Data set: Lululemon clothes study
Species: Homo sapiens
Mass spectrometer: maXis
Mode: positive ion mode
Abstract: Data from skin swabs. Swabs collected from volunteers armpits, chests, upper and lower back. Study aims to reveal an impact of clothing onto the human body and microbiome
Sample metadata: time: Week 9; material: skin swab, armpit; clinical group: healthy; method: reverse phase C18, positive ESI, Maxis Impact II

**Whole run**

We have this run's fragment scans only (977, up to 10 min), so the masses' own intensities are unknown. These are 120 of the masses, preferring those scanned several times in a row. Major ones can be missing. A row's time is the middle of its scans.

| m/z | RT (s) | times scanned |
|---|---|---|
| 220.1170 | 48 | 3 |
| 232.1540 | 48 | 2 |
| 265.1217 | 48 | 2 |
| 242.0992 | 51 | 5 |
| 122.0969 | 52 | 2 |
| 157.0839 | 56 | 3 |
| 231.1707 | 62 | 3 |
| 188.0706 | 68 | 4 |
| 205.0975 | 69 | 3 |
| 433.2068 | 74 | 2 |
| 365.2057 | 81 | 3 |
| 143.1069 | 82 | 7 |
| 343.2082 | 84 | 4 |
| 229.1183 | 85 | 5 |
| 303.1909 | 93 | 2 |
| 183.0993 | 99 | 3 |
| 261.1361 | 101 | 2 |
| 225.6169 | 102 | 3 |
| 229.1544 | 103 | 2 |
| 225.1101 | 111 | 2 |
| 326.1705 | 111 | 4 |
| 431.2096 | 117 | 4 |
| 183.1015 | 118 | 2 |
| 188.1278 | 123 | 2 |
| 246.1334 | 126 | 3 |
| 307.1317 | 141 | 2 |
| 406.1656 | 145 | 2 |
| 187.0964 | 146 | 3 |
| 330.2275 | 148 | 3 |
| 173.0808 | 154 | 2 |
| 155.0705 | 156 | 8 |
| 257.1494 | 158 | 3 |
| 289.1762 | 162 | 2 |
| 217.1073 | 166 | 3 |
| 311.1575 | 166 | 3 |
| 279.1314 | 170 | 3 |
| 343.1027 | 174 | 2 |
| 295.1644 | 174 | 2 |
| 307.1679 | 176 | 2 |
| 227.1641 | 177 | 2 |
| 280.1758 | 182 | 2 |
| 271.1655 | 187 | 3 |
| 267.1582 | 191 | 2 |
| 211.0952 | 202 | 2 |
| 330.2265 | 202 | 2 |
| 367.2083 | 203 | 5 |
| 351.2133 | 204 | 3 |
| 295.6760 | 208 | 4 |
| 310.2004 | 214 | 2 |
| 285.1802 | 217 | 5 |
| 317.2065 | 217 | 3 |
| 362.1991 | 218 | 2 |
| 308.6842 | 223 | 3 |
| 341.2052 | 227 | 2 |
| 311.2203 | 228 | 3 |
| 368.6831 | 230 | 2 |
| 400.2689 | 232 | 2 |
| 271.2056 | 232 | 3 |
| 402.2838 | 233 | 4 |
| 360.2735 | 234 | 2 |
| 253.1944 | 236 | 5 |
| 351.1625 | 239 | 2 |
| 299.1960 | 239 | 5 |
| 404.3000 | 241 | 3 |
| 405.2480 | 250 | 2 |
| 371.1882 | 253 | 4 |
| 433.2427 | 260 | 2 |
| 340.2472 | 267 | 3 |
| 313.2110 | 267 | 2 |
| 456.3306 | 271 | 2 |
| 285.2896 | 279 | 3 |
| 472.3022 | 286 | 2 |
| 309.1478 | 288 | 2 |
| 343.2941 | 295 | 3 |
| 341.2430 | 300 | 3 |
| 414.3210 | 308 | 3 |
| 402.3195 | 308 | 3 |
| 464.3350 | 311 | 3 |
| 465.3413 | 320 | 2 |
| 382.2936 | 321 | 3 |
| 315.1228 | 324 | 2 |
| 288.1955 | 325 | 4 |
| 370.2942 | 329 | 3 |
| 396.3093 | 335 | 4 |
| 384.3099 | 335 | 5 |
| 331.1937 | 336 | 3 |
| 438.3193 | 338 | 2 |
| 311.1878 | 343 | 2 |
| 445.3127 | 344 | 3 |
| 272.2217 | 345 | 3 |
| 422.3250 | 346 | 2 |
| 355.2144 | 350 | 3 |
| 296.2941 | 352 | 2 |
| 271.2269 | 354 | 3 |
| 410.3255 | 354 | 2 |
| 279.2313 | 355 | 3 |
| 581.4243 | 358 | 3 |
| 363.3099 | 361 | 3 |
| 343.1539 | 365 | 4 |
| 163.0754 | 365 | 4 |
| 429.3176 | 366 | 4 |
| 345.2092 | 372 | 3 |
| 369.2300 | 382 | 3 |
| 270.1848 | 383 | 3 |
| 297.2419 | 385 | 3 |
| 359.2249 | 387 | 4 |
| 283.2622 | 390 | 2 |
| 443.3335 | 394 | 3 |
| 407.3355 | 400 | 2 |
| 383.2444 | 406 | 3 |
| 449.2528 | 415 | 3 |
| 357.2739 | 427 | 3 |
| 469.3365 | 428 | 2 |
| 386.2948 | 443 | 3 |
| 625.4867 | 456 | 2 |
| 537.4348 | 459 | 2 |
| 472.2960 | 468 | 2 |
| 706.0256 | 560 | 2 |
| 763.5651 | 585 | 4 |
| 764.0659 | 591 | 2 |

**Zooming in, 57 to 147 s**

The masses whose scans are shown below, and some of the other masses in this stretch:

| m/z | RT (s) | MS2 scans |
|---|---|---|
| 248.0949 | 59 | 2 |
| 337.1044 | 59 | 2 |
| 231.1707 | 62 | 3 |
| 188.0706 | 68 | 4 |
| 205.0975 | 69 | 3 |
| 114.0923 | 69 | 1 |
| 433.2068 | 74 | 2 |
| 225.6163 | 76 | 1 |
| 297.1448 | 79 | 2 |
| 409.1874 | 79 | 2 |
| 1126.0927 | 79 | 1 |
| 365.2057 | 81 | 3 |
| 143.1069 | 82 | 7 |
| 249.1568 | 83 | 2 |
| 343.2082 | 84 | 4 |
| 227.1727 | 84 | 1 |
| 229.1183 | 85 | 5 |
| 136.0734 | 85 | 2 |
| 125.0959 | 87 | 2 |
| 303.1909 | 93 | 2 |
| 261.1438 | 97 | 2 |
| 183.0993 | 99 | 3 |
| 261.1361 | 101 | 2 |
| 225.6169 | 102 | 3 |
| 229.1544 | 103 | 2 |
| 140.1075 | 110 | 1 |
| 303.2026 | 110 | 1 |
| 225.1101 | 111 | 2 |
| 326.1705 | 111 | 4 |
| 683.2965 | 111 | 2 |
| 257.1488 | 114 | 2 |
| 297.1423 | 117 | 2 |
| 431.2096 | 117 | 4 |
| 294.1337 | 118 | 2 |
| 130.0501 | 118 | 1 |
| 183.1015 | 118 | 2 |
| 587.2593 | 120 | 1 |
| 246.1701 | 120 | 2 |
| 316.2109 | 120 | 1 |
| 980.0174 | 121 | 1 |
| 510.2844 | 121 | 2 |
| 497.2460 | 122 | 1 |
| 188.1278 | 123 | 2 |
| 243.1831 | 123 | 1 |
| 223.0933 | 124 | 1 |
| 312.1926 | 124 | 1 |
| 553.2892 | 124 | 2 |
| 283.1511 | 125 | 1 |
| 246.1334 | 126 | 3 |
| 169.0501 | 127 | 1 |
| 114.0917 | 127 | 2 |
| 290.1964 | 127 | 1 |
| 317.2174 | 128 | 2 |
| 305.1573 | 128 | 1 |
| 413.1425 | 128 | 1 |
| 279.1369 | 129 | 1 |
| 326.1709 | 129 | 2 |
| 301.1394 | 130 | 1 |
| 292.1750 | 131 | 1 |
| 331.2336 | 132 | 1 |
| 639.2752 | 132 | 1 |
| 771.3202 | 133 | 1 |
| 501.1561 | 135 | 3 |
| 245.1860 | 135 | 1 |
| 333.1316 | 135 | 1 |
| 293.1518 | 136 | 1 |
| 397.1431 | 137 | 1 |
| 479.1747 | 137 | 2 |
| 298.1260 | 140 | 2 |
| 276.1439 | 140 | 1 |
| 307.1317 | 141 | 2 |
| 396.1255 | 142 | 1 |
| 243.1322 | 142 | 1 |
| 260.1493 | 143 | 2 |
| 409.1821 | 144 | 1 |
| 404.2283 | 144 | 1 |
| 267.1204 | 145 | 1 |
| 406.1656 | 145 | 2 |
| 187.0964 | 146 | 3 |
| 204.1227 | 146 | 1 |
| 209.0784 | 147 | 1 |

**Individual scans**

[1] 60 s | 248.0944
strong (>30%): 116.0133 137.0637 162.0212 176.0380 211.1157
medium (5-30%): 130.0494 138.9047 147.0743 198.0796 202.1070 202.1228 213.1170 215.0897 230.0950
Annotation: Tentative composition C10H18NO4S+. This ion alone may not settle the call. (p = 0.69).
Peak formulas, by exact mass: m/z 130.0494 C5H8NO3+ loss of C5H10OS; m/z 137.0637 C5H13O2S+ loss of C5H5NO2; m/z 162.0212 C5H8NO3S+ loss of C5H10O; m/z 176.0380 C6H10NO3S+ loss of C4H8O; m/z 198.0796 C6H16NO4S+ loss of C4H2; m/z 202.1070 C9H16NO4+ loss of CH2S

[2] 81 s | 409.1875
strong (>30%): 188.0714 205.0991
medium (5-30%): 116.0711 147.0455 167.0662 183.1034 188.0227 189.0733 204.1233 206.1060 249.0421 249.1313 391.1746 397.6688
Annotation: Tentative composition C22H25N4O4+. (p = 0.58).
Peak formulas, by exact mass: m/z 116.0711 C5H10NO2+; m/z 147.0455 C9H7O2+; m/z 183.1034 C10H15O3+; m/z 188.0714 C11H10NO2+; m/z 204.1233 C9H18NO4+; m/z 391.1746 C22H23N4O3+ loss of H2O

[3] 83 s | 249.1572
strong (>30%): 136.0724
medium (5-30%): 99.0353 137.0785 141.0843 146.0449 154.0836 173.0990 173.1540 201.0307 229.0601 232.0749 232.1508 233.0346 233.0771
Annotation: The ion is C12H22N2NaO2+. A better scan would help confirm this. Some main peaks are unassigned, so the spectrum may be mixed.

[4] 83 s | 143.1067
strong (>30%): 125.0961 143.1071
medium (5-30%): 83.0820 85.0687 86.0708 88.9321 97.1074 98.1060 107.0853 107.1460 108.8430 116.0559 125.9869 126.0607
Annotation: C8H15O2+; most likely C8H14O2 as [M+H]+. No structure assigned. (p = 0.70).
Peak formulas, by exact mass: m/z 107.0853 C8H11+ loss of 2 H2O; m/z 125.0961 C8H13O+ loss of H2O; m/z 143.1071 C8H15O2+ precursor

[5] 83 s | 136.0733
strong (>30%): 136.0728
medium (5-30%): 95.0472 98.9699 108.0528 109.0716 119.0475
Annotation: Tentatively N-isopropylacrylamide, C=CC(=O)NC(C)C (C6H11NO, [M+Na]+). (p = 0.53).
Peak formulas, by exact mass: m/z 95.0472 C4H8NaO+ loss of C2H3N; m/z 119.0475 C6H8NaO+ loss of NH3; m/z 136.0728 C6H11NNaO+ precursor
Chance of each structure for C6H11NO [M+Na]+: N-isopropylacrylamide, C=CC(=O)NC(C)C: 0.53; other: 0.47

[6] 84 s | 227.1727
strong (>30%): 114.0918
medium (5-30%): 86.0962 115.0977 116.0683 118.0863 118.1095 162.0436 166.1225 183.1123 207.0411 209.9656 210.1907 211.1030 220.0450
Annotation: The ion is C12H23N2O2+. A better scan would help confirm this. (p = 0.93).
Peak formulas, by exact mass: m/z 86.0962 C5H12N+ loss of C7H11NO2; m/z 114.0918 C6H12NO+ loss of C6H11NO; m/z 118.0863 C5H12NO2+ loss of C7H11N; m/z 166.1225 C10H16NO+ loss of C2H7NO; m/z 183.1123 C9H15N2O2+ loss of C3H8

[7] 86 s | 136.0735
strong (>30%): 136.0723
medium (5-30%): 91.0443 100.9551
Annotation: Tentative composition C6H11NNaO+. A better scan would help confirm this.

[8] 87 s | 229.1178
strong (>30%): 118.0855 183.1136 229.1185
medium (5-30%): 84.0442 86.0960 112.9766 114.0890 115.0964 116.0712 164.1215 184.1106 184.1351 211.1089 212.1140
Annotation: C10H17N2O4+; most likely C10H16N2O4 as [M+H]+. No structure assigned. (p = 0.92).
Peak formulas, by exact mass: m/z 84.0442 C4H6NO+ loss of C6H11NO3; m/z 86.0960 C5H12N+ loss of C5H5NO4; m/z 116.0712 C5H10NO2+ loss of C5H7NO2; m/z 118.0855 C5H12NO2+ loss of C5H5NO2; m/z 183.1136 C9H15N2O2+ loss of CH2O2; m/z 211.1089 C10H15N2O3+ loss of H2O; m/z 229.1185 C10H17N2O4+ precursor
Chance of each structure for C10H16N2O4 [M+H]+: Pyroglutamylvaline, CC(C)C(NC(=O)C1CCC(=O)N1)C(=O)O: 0.36; other: 0.64

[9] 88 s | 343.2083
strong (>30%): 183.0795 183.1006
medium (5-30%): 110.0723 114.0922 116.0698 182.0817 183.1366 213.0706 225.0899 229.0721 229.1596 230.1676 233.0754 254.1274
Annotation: The ion is C16H32NaO6+. A better scan would help confirm this. (p = 0.94)

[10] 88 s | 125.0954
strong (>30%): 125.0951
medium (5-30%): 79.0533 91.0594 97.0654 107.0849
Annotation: C8H13O+; most likely C8H12O as [M+H]+. No structure assigned. (p = 0.85).
Peak formulas, by exact mass: m/z 79.0533 C6H7+ loss of C2H6O; m/z 97.0654 C6H9O+ loss of C2H4; m/z 107.0849 C8H11+ loss of H2O; m/z 125.0951 C8H13O+ precursor

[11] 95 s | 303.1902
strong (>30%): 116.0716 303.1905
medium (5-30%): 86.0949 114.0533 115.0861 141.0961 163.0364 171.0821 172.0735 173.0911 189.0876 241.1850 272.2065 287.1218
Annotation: Ranked ion formulas (unconfirmed): C14H27N2O5+, score 0.69. If right, neutral C14H26N2O5, [M+H]+. If C14H27N2O5+: peaks explained: 189.0876 C7H13N2O4+, 173.0911 C7H13N2O3+, 171.0821 C12H11O+, 163.0364 C4H7N2O5+, 116.0716 C5H10NO2+, 115.0861 C5H11N2O+, 114.0533 C5H8NO2+, 86.0949 C5H12N+.

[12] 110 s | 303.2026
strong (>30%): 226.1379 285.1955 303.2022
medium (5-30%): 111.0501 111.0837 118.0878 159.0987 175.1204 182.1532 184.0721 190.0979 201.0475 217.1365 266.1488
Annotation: Low-mass fragments fit 118.0878 C5H12NO2+.

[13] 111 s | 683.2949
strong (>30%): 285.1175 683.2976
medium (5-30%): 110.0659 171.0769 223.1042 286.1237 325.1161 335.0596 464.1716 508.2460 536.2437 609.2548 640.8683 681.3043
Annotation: No annotation.

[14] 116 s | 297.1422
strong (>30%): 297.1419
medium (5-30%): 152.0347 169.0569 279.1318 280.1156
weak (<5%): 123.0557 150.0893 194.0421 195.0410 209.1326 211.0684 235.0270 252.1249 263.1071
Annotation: C12H22N2NaO5+; most likely C12H22N2O5 as [M+Na]+. No structure assigned. (p = 0.93).
Peak formulas, by exact mass: m/z 123.0557 C6H7N2O+; m/z 150.0893 C7H13NNaO+ loss of C5H9NO4; m/z 152.0347 C7H6NO3+; m/z 169.0569 C5H10N2NaO3+ loss of C7H12O2; m/z 194.0421 C7H9NNaO4+ loss of C5H13NO; m/z 211.0684 C7H12N2NaO4+ loss of C5H10O; m/z 279.1318 C12H20N2NaO4+ loss of H2O; m/z 280.1156 C12H19NNaO5+ loss of NH3; m/z 297.1419 C12H22N2NaO5+ precursor

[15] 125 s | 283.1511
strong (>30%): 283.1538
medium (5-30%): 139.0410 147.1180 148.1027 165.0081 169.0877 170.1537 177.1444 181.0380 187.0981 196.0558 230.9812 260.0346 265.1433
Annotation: Tentative composition C15H23O5+. A better scan would help confirm this.

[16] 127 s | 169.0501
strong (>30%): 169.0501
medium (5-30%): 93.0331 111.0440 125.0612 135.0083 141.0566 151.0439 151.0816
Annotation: C8H9O4+; most likely C8H8O4 as [M+H]+. No structure assigned. (p = 0.88).
Peak formulas, by exact mass: m/z 93.0331 C6H5O+ loss of C2H4O3; m/z 111.0440 C6H7O2+ loss of C2H2O2; m/z 125.0612 C7H9O2+ loss of CO2; m/z 141.0566 C7H9O3+ loss of CO; m/z 169.0501 C8H9O4+ precursor
Chance of each structure for C8H8O4 [M+H]+: 3-Methoxysalicylic acid, COc1cccc(C(=O)O)c1O: 0.34; 3-hydroxy-4-methoxy-6-oxocyclohexa-2,4-diene-1-carbaldehyde, COC1=CC(=O)C(C=O)C=C1O: 0.04; 7a-hydroxy-4-methyl-1,3-benzodioxol-5-one, CC1=C2OCOC2(O)C=CC1=O: 0.04; other: 0.58

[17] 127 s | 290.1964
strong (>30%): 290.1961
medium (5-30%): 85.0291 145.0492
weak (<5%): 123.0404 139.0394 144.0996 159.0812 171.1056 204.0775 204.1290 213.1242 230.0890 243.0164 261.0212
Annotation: Low-mass fragments fit 85.0291 C4H5O2+.

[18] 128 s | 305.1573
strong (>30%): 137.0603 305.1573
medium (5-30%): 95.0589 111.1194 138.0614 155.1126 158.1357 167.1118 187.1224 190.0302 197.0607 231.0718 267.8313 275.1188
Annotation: Tentative composition C12H26NaO7+. This ion alone may not settle the call.

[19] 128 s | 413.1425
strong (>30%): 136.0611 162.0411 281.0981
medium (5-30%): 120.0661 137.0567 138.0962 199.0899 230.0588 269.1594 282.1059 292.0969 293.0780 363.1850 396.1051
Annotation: Tentatively N6-Threonylcarbamoyladenosine, CC(O)C(NC(=O)Nc1ncnc2c1ncn2C1OC(CO)C(O)C1O)C(=O)O (C15H20N6O8, [M+H]+). (p = 0.52).
Peak formulas, by exact mass: m/z 120.0661 C4H10NO3+; m/z 269.1594 C12H21N4O3+ loss of C3N2O5
Chance of each structure for C15H20N6O8 [M+H]+: N6-Threonylcarbamoyladenosine, CC(O)C(NC(=O)Nc1ncnc2c1ncn2C1OC(CO)C(O)C1O)C(=O)O: 0.52; CC(O)C(NC(=O)Nc1ncnc2c1ncn2C1(O)COC(CO)C1O)C(=O)O: 0.07; CC(O)C(NC(=O)Nc1ncnc2c1ncn2C1(CO)OCC(O)C1O)C(=O)O: 0.05; other: 0.36

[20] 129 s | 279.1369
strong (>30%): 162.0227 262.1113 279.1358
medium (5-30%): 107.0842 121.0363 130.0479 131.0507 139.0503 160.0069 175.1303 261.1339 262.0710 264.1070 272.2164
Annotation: Tentative composition C11H23N2O4S+. A better scan would help confirm this. (p = 0.72).
Peak formulas, by exact mass: m/z 107.0842 C8H11+; m/z 131.0507 C9H7O+; m/z 139.0503 C6H7N2O2+; m/z 162.0227 C5H8NO3S+ loss of C6H15NO; m/z 262.1113 C11H20NO4S+ loss of NH3; m/z 279.1358 C11H23N2O4S+ precursor

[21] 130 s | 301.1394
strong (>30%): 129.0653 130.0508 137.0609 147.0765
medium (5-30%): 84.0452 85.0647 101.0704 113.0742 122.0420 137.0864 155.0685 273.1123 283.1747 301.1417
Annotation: Tentative composition C13H21N2O6+. (p = 0.63).
Peak formulas, by exact mass: m/z 84.0452 C4H6NO+; m/z 85.0647 C5H9O+; m/z 101.0704 C4H9N2O+; m/z 129.0653 C5H9N2O2+ loss of C8H12O4; m/z 130.0508 C5H8NO3+ loss of C8H13NO3; m/z 137.0609 C8H9O2+ loss of C5H12N2O4; m/z 147.0765 C5H11N2O3+ loss of C8H10O3; m/z 155.0685 C8H11O3+ loss of C5H10N2O3; m/z 301.1417 C13H21N2O6+ precursor

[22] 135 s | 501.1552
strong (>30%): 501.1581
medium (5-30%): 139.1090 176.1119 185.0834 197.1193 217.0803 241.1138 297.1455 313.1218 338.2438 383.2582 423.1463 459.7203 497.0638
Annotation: The ion is C20H30NaO13+. This ion alone may not settle the call.

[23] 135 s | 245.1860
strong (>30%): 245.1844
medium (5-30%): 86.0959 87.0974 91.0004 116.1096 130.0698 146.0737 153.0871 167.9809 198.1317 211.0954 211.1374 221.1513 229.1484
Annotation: The ion is C12H25N2O3+. A better scan would help confirm this.

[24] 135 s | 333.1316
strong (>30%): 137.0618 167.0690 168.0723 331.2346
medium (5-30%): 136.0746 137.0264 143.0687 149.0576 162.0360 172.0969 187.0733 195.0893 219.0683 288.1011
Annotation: Tentative composition C18H21O6+. A better scan would help confirm this. Some main peaks are unassigned, so the spectrum may be mixed.

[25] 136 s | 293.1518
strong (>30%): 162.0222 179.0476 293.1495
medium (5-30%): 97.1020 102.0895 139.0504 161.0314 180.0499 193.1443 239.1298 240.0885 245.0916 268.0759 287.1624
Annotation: Tentative composition C12H25N2O4S+. (p = 0.69).
Peak formulas, by exact mass: m/z 97.1020 C7H13+ loss of C5H12N2O4S; m/z 139.0504 C6H7N2O2+; m/z 162.0222 C5H8NO3S+ loss of C7H17NO; m/z 179.0476 C5H11N2O3S+ loss of C7H14O; m/z 193.1443 C9H21O4+ loss of C3H4N2S; m/z 239.1298 C10H23O4S+ loss of C2H2N2
Chance of each structure for C12H24N2O4S [M+H]+: S-(1-hydroxy-3-methylhexan-3-yl)-cysteinylglycine, CCCC(C)(CCO)SCC(N)C(=O)NCC(=O)O: 0.44; other: 0.56

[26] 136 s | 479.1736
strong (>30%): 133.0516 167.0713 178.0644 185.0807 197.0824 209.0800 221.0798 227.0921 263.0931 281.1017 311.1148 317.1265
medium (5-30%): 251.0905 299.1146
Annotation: Likely Kelampayoside A, COc1cc(OC2OC(COC3OCC(O)(CO)C3O)C(O)C(O)C2O)cc(OC)c1OC or a close isomer (C20H30O13, [M+H]+). (p = 0.85).
Peak formulas, by exact mass: m/z 167.0713 C9H11O3+; m/z 185.0807 C9H13O4+; m/z 197.0824 C10H13O4+; m/z 209.0800 C11H13O4+; m/z 221.0798 C12H13O4+; m/z 227.0921 C11H15O5+; m/z 251.0905 C13H15O5+; m/z 263.0931 C14H15O5+; m/z 281.1017 C14H17O6+ loss of C6H14O7; m/z 299.1146 C14H19O7+ loss of C6H12O6; m/z 311.1148 C15H19O7+ loss of C5H12O6; m/z 317.1265 C14H21O8+ loss of C6H10O5
Chance of each structure for C20H30O13 [M+H]+: Kelampayoside A, COc1cc(OC2OC(COC3OCC(O)(CO)C3O)C(O)C(O)C2O)cc(OC)c1OC: 0.23; COc1cc(OC2OC(COC3OCC(O)C(O)C3O)C(O)C(O)C2O)cc(OC)c1OC: 0.03; other: 0.74

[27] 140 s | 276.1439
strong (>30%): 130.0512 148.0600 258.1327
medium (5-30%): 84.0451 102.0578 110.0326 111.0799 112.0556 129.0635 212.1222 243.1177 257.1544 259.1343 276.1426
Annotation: C12H22NO6+; most likely C12H21NO6 as [M+H]+. No structure assigned. A better scan would help confirm this. (p = 0.76).
Peak formulas, by exact mass: m/z 84.0451 C4H6NO+ loss of C8H16O5; m/z 111.0799 C7H11O+ loss of C5H11NO5; m/z 130.0512 C5H8NO3+ loss of C7H14O3; m/z 148.0600 C5H10NO4+ loss of C7H12O2; m/z 258.1327 C12H20NO5+ loss of H2O; m/z 276.1426 C12H22NO6+ precursor
Chance of each structure for C12H21NO6 [M+H]+: 2-(3-hydroxyheptanoylamino)pentanedioic acid, CCCCC(O)CC(=O)NC(CCC(=O)O)C(=O)O (in silico): 0.16; other: 0.84

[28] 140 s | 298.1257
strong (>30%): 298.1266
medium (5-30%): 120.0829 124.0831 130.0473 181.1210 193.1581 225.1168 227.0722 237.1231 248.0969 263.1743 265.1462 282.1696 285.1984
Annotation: Comes out with scan 27, and together they fit one molecule, C12H21NO6, as [M+H]+ there and [M+Na]+ here. That would make the ion C12H21NNaO6+.

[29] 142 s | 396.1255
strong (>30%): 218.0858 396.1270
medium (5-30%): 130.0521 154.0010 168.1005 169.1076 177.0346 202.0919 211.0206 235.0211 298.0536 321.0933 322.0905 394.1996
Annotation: Neutral losses: C2H5NO2 to 321.0933.

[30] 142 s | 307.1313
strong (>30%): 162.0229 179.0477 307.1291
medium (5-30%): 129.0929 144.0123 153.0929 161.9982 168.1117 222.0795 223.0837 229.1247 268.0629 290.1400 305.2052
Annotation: Low-mass fragments fit 129.0929 C7H13O2+.

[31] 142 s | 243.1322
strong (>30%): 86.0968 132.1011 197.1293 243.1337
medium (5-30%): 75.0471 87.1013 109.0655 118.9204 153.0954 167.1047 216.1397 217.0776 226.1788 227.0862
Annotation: Tentative composition C11H19N2O4+.

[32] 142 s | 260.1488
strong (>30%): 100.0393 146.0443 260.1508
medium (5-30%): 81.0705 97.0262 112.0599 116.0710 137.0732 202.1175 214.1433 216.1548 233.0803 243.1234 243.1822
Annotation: Tentative composition C12H22NO5+.

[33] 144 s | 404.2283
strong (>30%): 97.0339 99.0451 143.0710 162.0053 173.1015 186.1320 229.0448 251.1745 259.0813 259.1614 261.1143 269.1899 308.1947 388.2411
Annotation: Tentative composition C19H34NO8+. A better scan would help confirm this.

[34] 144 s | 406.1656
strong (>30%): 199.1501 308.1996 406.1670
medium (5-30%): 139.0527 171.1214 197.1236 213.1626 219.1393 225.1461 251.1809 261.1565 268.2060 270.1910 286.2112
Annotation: Ranked ion formulas (unconfirmed): C21H28NO5S+, score 0.11.

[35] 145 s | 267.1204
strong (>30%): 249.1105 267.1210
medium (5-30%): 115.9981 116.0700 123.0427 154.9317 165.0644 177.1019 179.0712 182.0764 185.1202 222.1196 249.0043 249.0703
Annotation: Neutral losses: H2O to 249.1105. Low-mass fragments fit 116.0700 C5H10NO2+.

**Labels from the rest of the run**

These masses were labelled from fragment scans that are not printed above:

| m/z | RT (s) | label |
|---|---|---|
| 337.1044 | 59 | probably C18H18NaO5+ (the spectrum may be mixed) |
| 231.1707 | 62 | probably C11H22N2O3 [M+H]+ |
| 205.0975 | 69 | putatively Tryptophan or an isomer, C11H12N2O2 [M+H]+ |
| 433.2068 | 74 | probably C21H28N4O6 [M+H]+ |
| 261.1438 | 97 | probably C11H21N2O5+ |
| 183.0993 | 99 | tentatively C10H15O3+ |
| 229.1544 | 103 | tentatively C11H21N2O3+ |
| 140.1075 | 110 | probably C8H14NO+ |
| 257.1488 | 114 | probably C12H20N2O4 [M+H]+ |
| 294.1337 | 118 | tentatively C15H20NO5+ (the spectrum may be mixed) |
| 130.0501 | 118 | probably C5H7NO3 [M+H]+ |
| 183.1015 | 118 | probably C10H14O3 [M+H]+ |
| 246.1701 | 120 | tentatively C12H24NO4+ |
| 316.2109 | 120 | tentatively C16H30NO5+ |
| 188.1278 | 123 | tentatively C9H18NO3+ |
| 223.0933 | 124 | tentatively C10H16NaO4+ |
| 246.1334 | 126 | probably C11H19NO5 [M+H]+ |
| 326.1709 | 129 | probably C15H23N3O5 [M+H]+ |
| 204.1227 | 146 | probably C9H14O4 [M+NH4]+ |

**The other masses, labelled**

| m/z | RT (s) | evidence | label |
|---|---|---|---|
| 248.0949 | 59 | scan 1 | tentatively C10H18NO4S+ |
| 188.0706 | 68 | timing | probably [M+H-NH3]+ of the molecule that gives 205.0975 (putatively Tryptophan or an isomer) |
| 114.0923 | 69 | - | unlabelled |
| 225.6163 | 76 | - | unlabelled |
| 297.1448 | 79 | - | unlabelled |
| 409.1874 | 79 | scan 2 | tentatively C22H25N4O4+ |
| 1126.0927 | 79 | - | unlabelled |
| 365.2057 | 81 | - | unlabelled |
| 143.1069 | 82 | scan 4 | probably C8H14O2 [M+H]+ |
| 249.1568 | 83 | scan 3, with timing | probably [2M+Na]+ of the molecule that gives 136.0734 (tentatively N-isopropylacrylamide), usually a lab contaminant |
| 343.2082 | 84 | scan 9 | probably C16H32NaO6+ |
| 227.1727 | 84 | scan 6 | probably C12H23N2O2+ |
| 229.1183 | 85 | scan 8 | probably C10H16N2O4 [M+H]+ |
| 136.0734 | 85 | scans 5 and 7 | tentatively N-isopropylacrylamide, C6H11NO [M+Na]+, usually a lab contaminant |
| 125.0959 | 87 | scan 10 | probably C8H12O [M+H]+ |
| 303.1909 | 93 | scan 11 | unlabelled |
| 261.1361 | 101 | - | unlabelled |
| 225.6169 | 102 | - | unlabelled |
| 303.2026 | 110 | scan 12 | unlabelled |
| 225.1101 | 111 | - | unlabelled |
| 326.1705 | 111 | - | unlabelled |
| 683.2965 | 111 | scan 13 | unlabelled |
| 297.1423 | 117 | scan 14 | probably C12H22N2O5 [M+Na]+ |
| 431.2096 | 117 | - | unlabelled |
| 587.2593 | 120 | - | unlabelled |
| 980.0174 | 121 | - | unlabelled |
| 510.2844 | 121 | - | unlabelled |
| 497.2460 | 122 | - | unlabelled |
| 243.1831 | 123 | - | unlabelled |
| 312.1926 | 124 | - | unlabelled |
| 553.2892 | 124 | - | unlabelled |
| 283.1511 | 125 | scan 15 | tentatively C15H23O5+ |
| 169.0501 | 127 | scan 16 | probably C8H8O4 [M+H]+ |
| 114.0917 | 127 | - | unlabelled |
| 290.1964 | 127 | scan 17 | unlabelled |
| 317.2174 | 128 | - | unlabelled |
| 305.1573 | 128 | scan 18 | tentatively C12H26NaO7+ |
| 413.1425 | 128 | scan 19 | tentatively N6-Threonylcarbamoyladenosine, C15H20N6O8 [M+H]+ |
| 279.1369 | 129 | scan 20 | tentatively C11H23N2O4S+ |
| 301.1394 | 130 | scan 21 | tentatively C13H21N2O6+ |
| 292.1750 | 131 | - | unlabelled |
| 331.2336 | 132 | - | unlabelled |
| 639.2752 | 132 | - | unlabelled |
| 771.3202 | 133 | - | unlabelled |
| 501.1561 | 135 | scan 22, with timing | probably [M+Na]+ of the molecule that gives 479.1747 (likely Kelampayoside A or an isomer) |
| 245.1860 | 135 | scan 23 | probably C12H25N2O3+ |
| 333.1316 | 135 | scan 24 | tentatively C18H21O6+ (the spectrum may be mixed) |
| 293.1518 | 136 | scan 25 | tentatively C12H25N2O4S+ |
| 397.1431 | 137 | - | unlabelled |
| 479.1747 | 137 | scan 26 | likely Kelampayoside A or an isomer, C20H30O13 [M+H]+ |
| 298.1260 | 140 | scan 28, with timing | probably [M+Na]+ of the molecule that gives 276.1439 (C12H21NO6) |
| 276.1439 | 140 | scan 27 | probably C12H21NO6 [M+H]+ |
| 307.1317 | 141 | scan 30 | unlabelled |
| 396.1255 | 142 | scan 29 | unlabelled |
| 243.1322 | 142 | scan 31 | tentatively C11H19N2O4+ |
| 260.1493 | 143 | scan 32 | tentatively C12H22NO5+ |
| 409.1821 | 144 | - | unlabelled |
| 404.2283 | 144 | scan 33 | tentatively C19H34NO8+ |
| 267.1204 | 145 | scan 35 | unlabelled |
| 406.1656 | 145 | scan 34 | unlabelled |
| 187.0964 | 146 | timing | probably [M+H]+ of the molecule that gives 204.1227 (C9H14O4) |
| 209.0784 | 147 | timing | probably [M+Na]+ of the molecule that gives 204.1227 (C9H14O4) |

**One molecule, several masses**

- At 69 s, 2 masses probably come from one molecule, putatively Tryptophan or an isomer (C11H12N2O2): 205.0975 [M+H]+ and 188.0706 [M+H-NH3]+.
- At 85 s, 2 masses probably come from one molecule, tentatively N-isopropylacrylamide (C6H11NO), usually a lab contaminant: 136.0734 [M+Na]+ and 249.1568 [2M+Na]+.
- At 137 s, 2 masses probably come from one molecule, likely Kelampayoside A or an isomer (C20H30O13): 479.1747 [M+H]+ and 501.1561 [M+Na]+.
- At 140 s, 2 masses probably come from one molecule, C12H21NO6: 276.1439 [M+H]+ and 298.1260 [M+Na]+.
- At 146 s, 3 masses probably come from one molecule, C9H14O4: 204.1227 [M+NH4]+, 187.0964 [M+H]+ and 209.0784 [M+Na]+.